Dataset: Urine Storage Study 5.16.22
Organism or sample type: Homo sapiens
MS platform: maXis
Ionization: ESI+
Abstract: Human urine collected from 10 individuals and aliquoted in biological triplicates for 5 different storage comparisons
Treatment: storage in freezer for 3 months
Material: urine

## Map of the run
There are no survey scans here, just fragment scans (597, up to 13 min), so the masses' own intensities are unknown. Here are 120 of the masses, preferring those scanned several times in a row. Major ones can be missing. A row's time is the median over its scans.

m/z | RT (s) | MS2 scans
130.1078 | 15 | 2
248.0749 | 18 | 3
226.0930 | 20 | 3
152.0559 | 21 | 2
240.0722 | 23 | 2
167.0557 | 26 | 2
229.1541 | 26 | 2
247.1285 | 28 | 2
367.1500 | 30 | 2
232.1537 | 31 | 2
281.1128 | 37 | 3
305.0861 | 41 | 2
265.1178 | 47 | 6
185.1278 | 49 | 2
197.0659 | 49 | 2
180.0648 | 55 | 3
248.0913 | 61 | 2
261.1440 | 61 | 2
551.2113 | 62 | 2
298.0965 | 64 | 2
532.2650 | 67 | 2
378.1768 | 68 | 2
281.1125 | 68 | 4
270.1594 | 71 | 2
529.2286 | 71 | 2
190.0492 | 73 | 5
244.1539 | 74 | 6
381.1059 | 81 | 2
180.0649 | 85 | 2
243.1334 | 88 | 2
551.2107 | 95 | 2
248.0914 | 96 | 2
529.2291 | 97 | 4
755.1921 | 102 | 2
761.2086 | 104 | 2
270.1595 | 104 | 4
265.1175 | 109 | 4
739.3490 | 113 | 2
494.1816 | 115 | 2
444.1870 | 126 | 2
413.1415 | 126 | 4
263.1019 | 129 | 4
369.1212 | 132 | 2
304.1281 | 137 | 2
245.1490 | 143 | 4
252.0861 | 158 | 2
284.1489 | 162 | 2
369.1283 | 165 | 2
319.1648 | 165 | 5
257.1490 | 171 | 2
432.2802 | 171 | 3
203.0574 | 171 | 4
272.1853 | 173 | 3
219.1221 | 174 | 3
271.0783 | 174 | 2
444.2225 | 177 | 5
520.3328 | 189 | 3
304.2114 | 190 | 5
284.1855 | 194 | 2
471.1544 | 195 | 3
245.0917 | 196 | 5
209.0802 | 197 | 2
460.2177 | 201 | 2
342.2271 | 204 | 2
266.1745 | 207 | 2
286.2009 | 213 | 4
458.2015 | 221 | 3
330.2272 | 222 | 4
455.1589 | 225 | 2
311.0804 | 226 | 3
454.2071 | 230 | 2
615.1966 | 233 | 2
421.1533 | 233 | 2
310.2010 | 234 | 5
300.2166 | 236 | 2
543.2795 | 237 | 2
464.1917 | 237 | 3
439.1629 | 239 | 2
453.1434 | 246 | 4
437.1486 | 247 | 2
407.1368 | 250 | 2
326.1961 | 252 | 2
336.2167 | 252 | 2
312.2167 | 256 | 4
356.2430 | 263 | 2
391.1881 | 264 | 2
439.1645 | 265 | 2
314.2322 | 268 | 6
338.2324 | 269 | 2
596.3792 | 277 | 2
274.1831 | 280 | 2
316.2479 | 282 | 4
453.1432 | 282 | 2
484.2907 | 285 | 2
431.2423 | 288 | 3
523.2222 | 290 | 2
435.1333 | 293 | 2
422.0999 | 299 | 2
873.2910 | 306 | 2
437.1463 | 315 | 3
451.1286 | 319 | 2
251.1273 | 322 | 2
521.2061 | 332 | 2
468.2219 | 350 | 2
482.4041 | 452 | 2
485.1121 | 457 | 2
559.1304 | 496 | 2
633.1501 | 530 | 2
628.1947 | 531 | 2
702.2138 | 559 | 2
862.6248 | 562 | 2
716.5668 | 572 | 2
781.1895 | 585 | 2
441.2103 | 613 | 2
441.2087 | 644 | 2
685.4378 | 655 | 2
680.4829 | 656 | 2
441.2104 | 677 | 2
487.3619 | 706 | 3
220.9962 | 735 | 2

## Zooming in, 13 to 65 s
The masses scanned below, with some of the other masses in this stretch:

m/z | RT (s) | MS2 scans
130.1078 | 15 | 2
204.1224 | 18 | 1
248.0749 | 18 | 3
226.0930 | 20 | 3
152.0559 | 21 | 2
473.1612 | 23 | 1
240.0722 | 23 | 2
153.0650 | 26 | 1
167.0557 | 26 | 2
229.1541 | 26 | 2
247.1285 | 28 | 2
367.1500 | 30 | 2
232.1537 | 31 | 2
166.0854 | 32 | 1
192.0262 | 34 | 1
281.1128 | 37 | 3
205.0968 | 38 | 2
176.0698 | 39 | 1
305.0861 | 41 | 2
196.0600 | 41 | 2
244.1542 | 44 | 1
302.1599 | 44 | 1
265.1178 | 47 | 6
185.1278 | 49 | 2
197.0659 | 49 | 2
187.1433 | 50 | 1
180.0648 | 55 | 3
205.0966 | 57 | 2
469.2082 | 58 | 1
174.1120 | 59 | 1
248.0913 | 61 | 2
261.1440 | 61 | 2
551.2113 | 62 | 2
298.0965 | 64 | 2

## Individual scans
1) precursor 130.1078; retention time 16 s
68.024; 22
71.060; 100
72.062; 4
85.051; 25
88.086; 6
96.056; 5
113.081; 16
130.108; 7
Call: C4H12N5+; most likely C4H11N5 as [M+H]+. No structure assigned.
Peak assignments:
  71.060: C3H7N2+ (loss of CH5N3)
  88.086: C3H10N3+ (loss of CH2N2)
  113.081: C4H9N4+ (loss of NH3)
  130.108: C4H12N5+ precursor

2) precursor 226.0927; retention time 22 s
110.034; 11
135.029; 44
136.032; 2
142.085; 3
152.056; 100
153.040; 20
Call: Putatively Acyclovir (C8H11N5O3, [M+H]+): Nc1nc2c(ncn2COCCO)c(=O)[nH]1.
Peak assignments:
  110.034: C4H4N3O+
  135.029: C5H3N4O+ (loss of C3H9NO2)
  152.056: C5H6N5O+ protonated guanine
  153.040: C5H5N4O2+ (loss of C3H7NO)

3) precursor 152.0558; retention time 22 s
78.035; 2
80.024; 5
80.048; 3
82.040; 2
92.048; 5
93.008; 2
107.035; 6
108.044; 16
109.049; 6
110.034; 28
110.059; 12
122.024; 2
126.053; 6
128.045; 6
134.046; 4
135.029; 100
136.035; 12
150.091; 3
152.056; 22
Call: The ion is C5H6N5O+. Possibly formed in the source.
Peak assignments:
  80.024: C3H2N3+ (loss of C2H4N2O)
  107.035: C4H3N4+ (loss of CH3NO)
  110.034: C4H4N3O+ (loss of CH2N2)
  135.029: C5H3N4O+ (loss of NH3)
  152.056: C5H6N5O+ precursor

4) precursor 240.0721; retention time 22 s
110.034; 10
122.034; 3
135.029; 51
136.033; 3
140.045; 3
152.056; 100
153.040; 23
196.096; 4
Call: C8H9N5O4, [M+H]+: 9-Carboxymethoxymethylguanine or an isomer (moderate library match). Nc1nc(=O)c2ncn(COCC(=O)O)c2[nH]1.
Peak assignments:
  110.034: C4H4N3O+
  122.034: C5H4N3O+
  135.029: C5H3N4O+
  152.056: C5H6N5O+ (loss of C3H4O3)

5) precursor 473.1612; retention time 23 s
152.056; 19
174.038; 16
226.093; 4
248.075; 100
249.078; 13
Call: Comes out with scan 2, and together they fit one molecule, C8H11N5O3, as [M+H]+ there and [2M+Na]+ here. So this ion is probably C16H22N10NaO6+.
Peak assignments:
  152.056: C5H6N5O+

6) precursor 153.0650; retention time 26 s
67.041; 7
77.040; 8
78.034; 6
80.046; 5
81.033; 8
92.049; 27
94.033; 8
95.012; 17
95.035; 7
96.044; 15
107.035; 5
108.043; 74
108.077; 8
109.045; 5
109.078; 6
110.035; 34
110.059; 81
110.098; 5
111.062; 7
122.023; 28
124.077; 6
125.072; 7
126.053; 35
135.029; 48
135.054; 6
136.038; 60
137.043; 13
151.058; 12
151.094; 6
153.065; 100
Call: C7H8N2O2, seen as [M+H]+; assigned to N1-Methyl-2-pyridone-5-carboxamide, Cn1cc(C(N)=O)ccc1=O. Class: Pyridines and derivatives.
Candidates for C7H8N2O2 [M+H]+, with the chance of each:
  N1-Methyl-2-pyridone-5-carboxamide, Cn1cc(C(N)=O)ccc1=O, p=95%
  none of these, p=5%
Peak assignments:
  78.034: C5H4N+ (loss of C2H5NO2)
  81.033: C5H5O+ (loss of C2H4N2O)
  92.049: C6H6N+ (loss of CH3NO2)
  95.012: C5H3O2+ (loss of C2H6N2)
  96.044: C5H6NO+ (loss of C2H3NO)
  108.043: C6H6NO+ (loss of CH3NO)
  110.035: C6H6O2+•
  110.059: C6H8NO+ (loss of HNCO)
  122.023: C6H4NO2+ (loss of CH5N)
  126.053: C6H8NO2+ (loss of HCN)
  135.054: C7H7N2O+ (loss of H2O)
  136.038: C7H6NO2+ (loss of NH3)
  153.065: C7H9N2O2+ precursor

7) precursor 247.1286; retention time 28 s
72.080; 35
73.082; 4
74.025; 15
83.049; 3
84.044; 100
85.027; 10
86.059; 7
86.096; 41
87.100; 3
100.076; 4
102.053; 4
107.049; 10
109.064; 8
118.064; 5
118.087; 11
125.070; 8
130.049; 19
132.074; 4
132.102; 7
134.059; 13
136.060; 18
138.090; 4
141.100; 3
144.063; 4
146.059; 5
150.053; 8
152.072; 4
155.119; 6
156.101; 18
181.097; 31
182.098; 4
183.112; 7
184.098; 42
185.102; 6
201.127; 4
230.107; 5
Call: C10H19N2O5+; most likely C10H18N2O5 as [M+H]+. No structure assigned. Class: Carboxylic acids and derivatives.
Candidates for C10H18N2O5 [M+H]+, with the chance of each:
  gamma-glutamylvaline, CC(C)C(NC(=O)CCC(N)C(=O)O)C(=O)O, p=19%
  2-amino-5-[[(1S)-1-carboxybutyl]amino]-5-oxopentanoic acid, CCCC(NC(=O)CCC(N)C(=O)O)C(=O)O, p=15%
  none of these, p=66%
Peak assignments:
  72.080: C4H10N+
  84.044: C4H6NO+
  85.027: C4H5O2+
  86.059: C4H8NO+
  86.096: C5H12N+
  100.076: C5H10NO+
  107.049: C7H7O+
  109.064: C7H9O+
  118.064: C8H8N+
  125.070: C6H9N2O+
  130.049: C5H8NO3+
  132.102: C6H14NO2+
  134.059: C8H8NO+
  136.060: C4H10NO4+
  146.059: C9H8NO+
  156.101: C8H14NO2+ (loss of C2H5NO3)
  181.097: C9H13N2O2+
  183.112: C9H15N2O2+ (loss of CH2O2 + H2O)

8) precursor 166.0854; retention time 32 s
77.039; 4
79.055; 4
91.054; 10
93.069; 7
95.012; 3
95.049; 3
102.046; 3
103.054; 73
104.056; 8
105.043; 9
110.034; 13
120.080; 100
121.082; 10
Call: C9H11NO2, seen as [M+H]+. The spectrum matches Phenylalanine, NC(Cc1ccccc1)C(=O)O (MSI level 2). Compound class: Organic acids and derivatives > Carboxylic acids and derivatives.
Peak assignments:
  79.055: C6H7+ from *c1ccccc1
  91.054: C7H7+ benzyl/tropylium
  93.069: C7H9+ from *Cc1ccccc1
  95.049: C6H7O+ (loss of C3H5NO)
  103.054: C8H7+ (loss of CH5NO2)
  120.080: C8H10N+ phenylalanine immonium

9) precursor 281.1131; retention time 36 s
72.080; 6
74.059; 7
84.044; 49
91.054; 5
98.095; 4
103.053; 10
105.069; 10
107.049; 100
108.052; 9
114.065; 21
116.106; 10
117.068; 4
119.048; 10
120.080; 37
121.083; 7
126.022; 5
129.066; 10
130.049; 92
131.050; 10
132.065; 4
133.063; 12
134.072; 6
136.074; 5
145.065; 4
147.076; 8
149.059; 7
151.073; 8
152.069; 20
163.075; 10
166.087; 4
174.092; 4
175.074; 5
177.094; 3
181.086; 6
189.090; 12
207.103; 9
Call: C13H17N2O5+; most likely C13H16N2O5 as [M+H]+. No structure assigned. Class: Carboxylic acids and derivatives.
Candidates for C13H16N2O5 [M+H]+, with the chance of each:
  NC(=O)CCC(NC(=O)Cc1ccc(O)cc1)C(=O)O (in silico), p=15%
  3-hydroxyphenylacetoylglutamine, NC(=O)CCC(NC(=O)Cc1cccc(O)c1)C(=O)O, p=4%
  none of these, p=81%
Peak assignments:
  72.080: C4H10N+
  74.059: C3H8NO+
  84.044: C4H6NO+
  91.054: C7H7+
  103.053: C8H7+
  105.069: C8H9+
  107.049: C7H7O+
  119.048: C8H7O+
  120.080: C8H10N+
  130.049: C5H8NO3+
  133.063: C9H9O+
  147.076: C5H11N2O3+
  149.059: C9H9O2+
  151.073: C9H11O2+
  152.069: C8H10NO2+
  163.075: C10H11O2+
  175.074: C11H11O2+
  189.090: C12H13O2+ (loss of CH4N2O3)

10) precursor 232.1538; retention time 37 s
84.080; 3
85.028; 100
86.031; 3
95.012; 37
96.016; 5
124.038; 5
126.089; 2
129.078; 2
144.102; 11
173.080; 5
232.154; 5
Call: CAR 4:0, C11H21NO4, [M+H]+; acylcarnitine by its class-specific fragments.
Peak assignments:
  85.028: C4H5O2+
  95.012: C5H3O2+
  124.038: C6H6NO2+
  144.102: C7H14NO2+ (loss of C4H8O2)
  173.080: C8H13O4+ (loss of C3H9N)
  232.154: C11H22NO4+ precursor

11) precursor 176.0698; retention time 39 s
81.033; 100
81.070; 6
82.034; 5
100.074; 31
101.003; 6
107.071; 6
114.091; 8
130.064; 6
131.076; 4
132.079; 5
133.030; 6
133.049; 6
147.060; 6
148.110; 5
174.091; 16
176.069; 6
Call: The ion is C10H10NO2+.
Peak assignments:
  81.033: C5H5O+ (loss of C5H5NO)
  130.064: C9H8N+ (loss of CH2O2)
  132.079: C9H10N+ (loss of CO2)
  176.069: C10H10NO2+ precursor

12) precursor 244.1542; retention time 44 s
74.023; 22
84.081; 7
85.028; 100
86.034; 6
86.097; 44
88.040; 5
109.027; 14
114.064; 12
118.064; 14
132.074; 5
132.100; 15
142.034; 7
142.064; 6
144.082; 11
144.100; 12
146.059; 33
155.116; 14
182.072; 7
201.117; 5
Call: The ion is C12H22NO4+.
Peak assignments:
  74.023: C2H4NO2+
  84.081: C5H10N+
  85.028: C4H5O2+
  86.097: C5H12N+
  88.040: C3H6NO2+
  109.027: C6H5O2+
  118.064: C8H8N+
  132.100: C6H14NO2+
  142.064: C10H8N+
  144.100: C7H14NO2+
  146.059: C9H8NO+

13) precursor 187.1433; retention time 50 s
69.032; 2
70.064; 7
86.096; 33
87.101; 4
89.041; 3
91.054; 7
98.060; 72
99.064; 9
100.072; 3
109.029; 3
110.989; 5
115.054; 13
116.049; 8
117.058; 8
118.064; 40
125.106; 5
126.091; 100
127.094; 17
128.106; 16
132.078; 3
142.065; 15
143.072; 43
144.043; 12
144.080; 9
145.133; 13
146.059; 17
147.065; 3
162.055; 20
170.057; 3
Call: Best ion formula, uncertain: C9H19N2O2+. The call may need more than this one scan.
Candidates for C9H18N2O2 [M+H]+, with the chance of each:
  N-(5-acetamidopentyl)acetamide, CC(=O)NCCCCCNC(C)=O, p=47%
  none of these, p=53%
Peak assignments:
  70.064: C4H8N+
  86.096: C5H12N+
  91.054: C7H7+
  98.060: C5H8NO+ (loss of C4H11NO)
  125.106: C7H13N2+ (loss of C2H6O2)
  126.091: C7H12NO+ (loss of C2H7NO)
  128.106: C7H14NO+ (loss of C2H5NO)
  145.133: C7H17N2O+ (loss of C2H2O)

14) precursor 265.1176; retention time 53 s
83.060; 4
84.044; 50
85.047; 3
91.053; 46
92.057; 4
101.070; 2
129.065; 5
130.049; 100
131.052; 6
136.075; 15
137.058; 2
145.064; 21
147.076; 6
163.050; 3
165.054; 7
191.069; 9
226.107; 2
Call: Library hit: Phenylacetylglutamine; C13H16N2O4; [M+H]+; NC(=O)CCC(NC(=O)Cc1ccccc1)C(=O)O. Belongs to Organic acids and derivatives > Carboxylic acids and derivatives.
Peak assignments:
  83.060: C4H7N2+
  84.044: C4H6NO+
  91.053: C7H7+ benzyl/tropylium
  101.070: C4H9N2O+
  129.065: C5H9N2O2+
  130.049: C5H8NO3+ from *C(CCC(N)=O)C(=O)O
  136.075: C8H10NO+ from *NC(=O)Cc1ccccc1
  147.076: C5H11N2O3+ from *NC(CCC(N)=O)C(=O)O

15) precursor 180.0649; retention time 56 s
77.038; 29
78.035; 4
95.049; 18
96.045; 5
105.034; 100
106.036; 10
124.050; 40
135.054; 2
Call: The ion is C9H10NO3+.
Peak assignments:
  77.038: C6H5+
  95.049: C6H7O+ (loss of C3H3NO2)
  96.045: C5H6NO+ (loss of C4H4O2)
  105.034: C7H5O+ (loss of C2H5NO2)

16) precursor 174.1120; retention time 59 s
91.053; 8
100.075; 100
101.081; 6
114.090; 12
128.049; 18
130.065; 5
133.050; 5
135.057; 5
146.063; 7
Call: C8H16NO3+; most likely C8H15NO3 as [M+H]+. No structure assigned.
Peak assignments:
  91.053: C7H7+
  100.075: C5H10NO+ (loss of C3H6O2)
  114.090: C6H12NO+ (loss of C2H4O2)

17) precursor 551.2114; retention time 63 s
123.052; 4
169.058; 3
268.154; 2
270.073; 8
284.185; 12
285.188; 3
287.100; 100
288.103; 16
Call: The ion is C26H32N4NaO8+. Class: Carboxylic acids and derivatives.
Peak assignments:
  270.073: C13H13NNaO4+
  284.185: C15H26NO4+

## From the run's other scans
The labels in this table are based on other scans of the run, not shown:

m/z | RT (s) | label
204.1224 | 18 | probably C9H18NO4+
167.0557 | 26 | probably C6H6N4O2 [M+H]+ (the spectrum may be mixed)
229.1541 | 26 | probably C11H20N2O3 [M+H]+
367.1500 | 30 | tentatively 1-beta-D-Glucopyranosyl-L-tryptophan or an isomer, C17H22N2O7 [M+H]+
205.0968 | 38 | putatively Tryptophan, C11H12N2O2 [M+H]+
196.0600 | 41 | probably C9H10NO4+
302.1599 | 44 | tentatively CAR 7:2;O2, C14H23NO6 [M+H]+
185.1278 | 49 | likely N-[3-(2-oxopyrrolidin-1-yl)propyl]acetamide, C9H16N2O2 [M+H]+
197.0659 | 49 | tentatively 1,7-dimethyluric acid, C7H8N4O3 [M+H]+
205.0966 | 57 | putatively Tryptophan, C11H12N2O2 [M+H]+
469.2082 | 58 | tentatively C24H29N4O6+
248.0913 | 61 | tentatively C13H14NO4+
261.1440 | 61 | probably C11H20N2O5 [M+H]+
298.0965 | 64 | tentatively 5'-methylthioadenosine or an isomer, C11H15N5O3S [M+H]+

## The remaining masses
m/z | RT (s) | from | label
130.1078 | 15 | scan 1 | probably C4H11N5 [M+H]+
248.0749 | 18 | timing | probably [M+Na]+ of the molecule that gives 226.0930 (putatively Acyclovir)
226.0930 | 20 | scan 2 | putatively Acyclovir, C8H11N5O3 [M+H]+
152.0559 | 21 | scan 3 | C5H6N5O+
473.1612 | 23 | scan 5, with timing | probably [2M+Na]+ of the molecule that gives 226.0930 (putatively Acyclovir)
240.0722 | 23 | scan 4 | tentatively 9-Carboxymethoxymethylguanine or an isomer, C8H9N5O4 [M+H]+
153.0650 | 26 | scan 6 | N1-Methyl-2-pyridone-5-carboxamide, C7H8N2O2 [M+H]+
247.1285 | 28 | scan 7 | probably C10H18N2O5 [M+H]+
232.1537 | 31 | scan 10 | CAR 4:0, C11H21NO4 [M+H]+
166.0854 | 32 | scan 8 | putatively Phenylalanine, C9H11NO2 [M+H]+
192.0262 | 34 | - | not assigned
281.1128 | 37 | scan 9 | probably C13H16N2O5 [M+H]+
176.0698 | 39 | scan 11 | C10H10NO2+
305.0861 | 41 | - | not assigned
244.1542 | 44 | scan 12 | C12H22NO4+
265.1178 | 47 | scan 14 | putatively Phenylacetylglutamine, C13H16N2O4 [M+H]+
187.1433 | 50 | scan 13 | tentatively C9H19N2O2+
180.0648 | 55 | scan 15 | C9H10NO3+
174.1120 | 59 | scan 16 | probably C8H15NO3 [M+H]+
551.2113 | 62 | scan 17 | C26H32N4NaO8+

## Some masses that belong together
- At 20 s, 3 masses probably come from one molecule, putatively Acyclovir (C8H11N5O3): 226.0930 [M+H]+, 248.0749 [M+Na]+ and 473.1612 [2M+Na]+.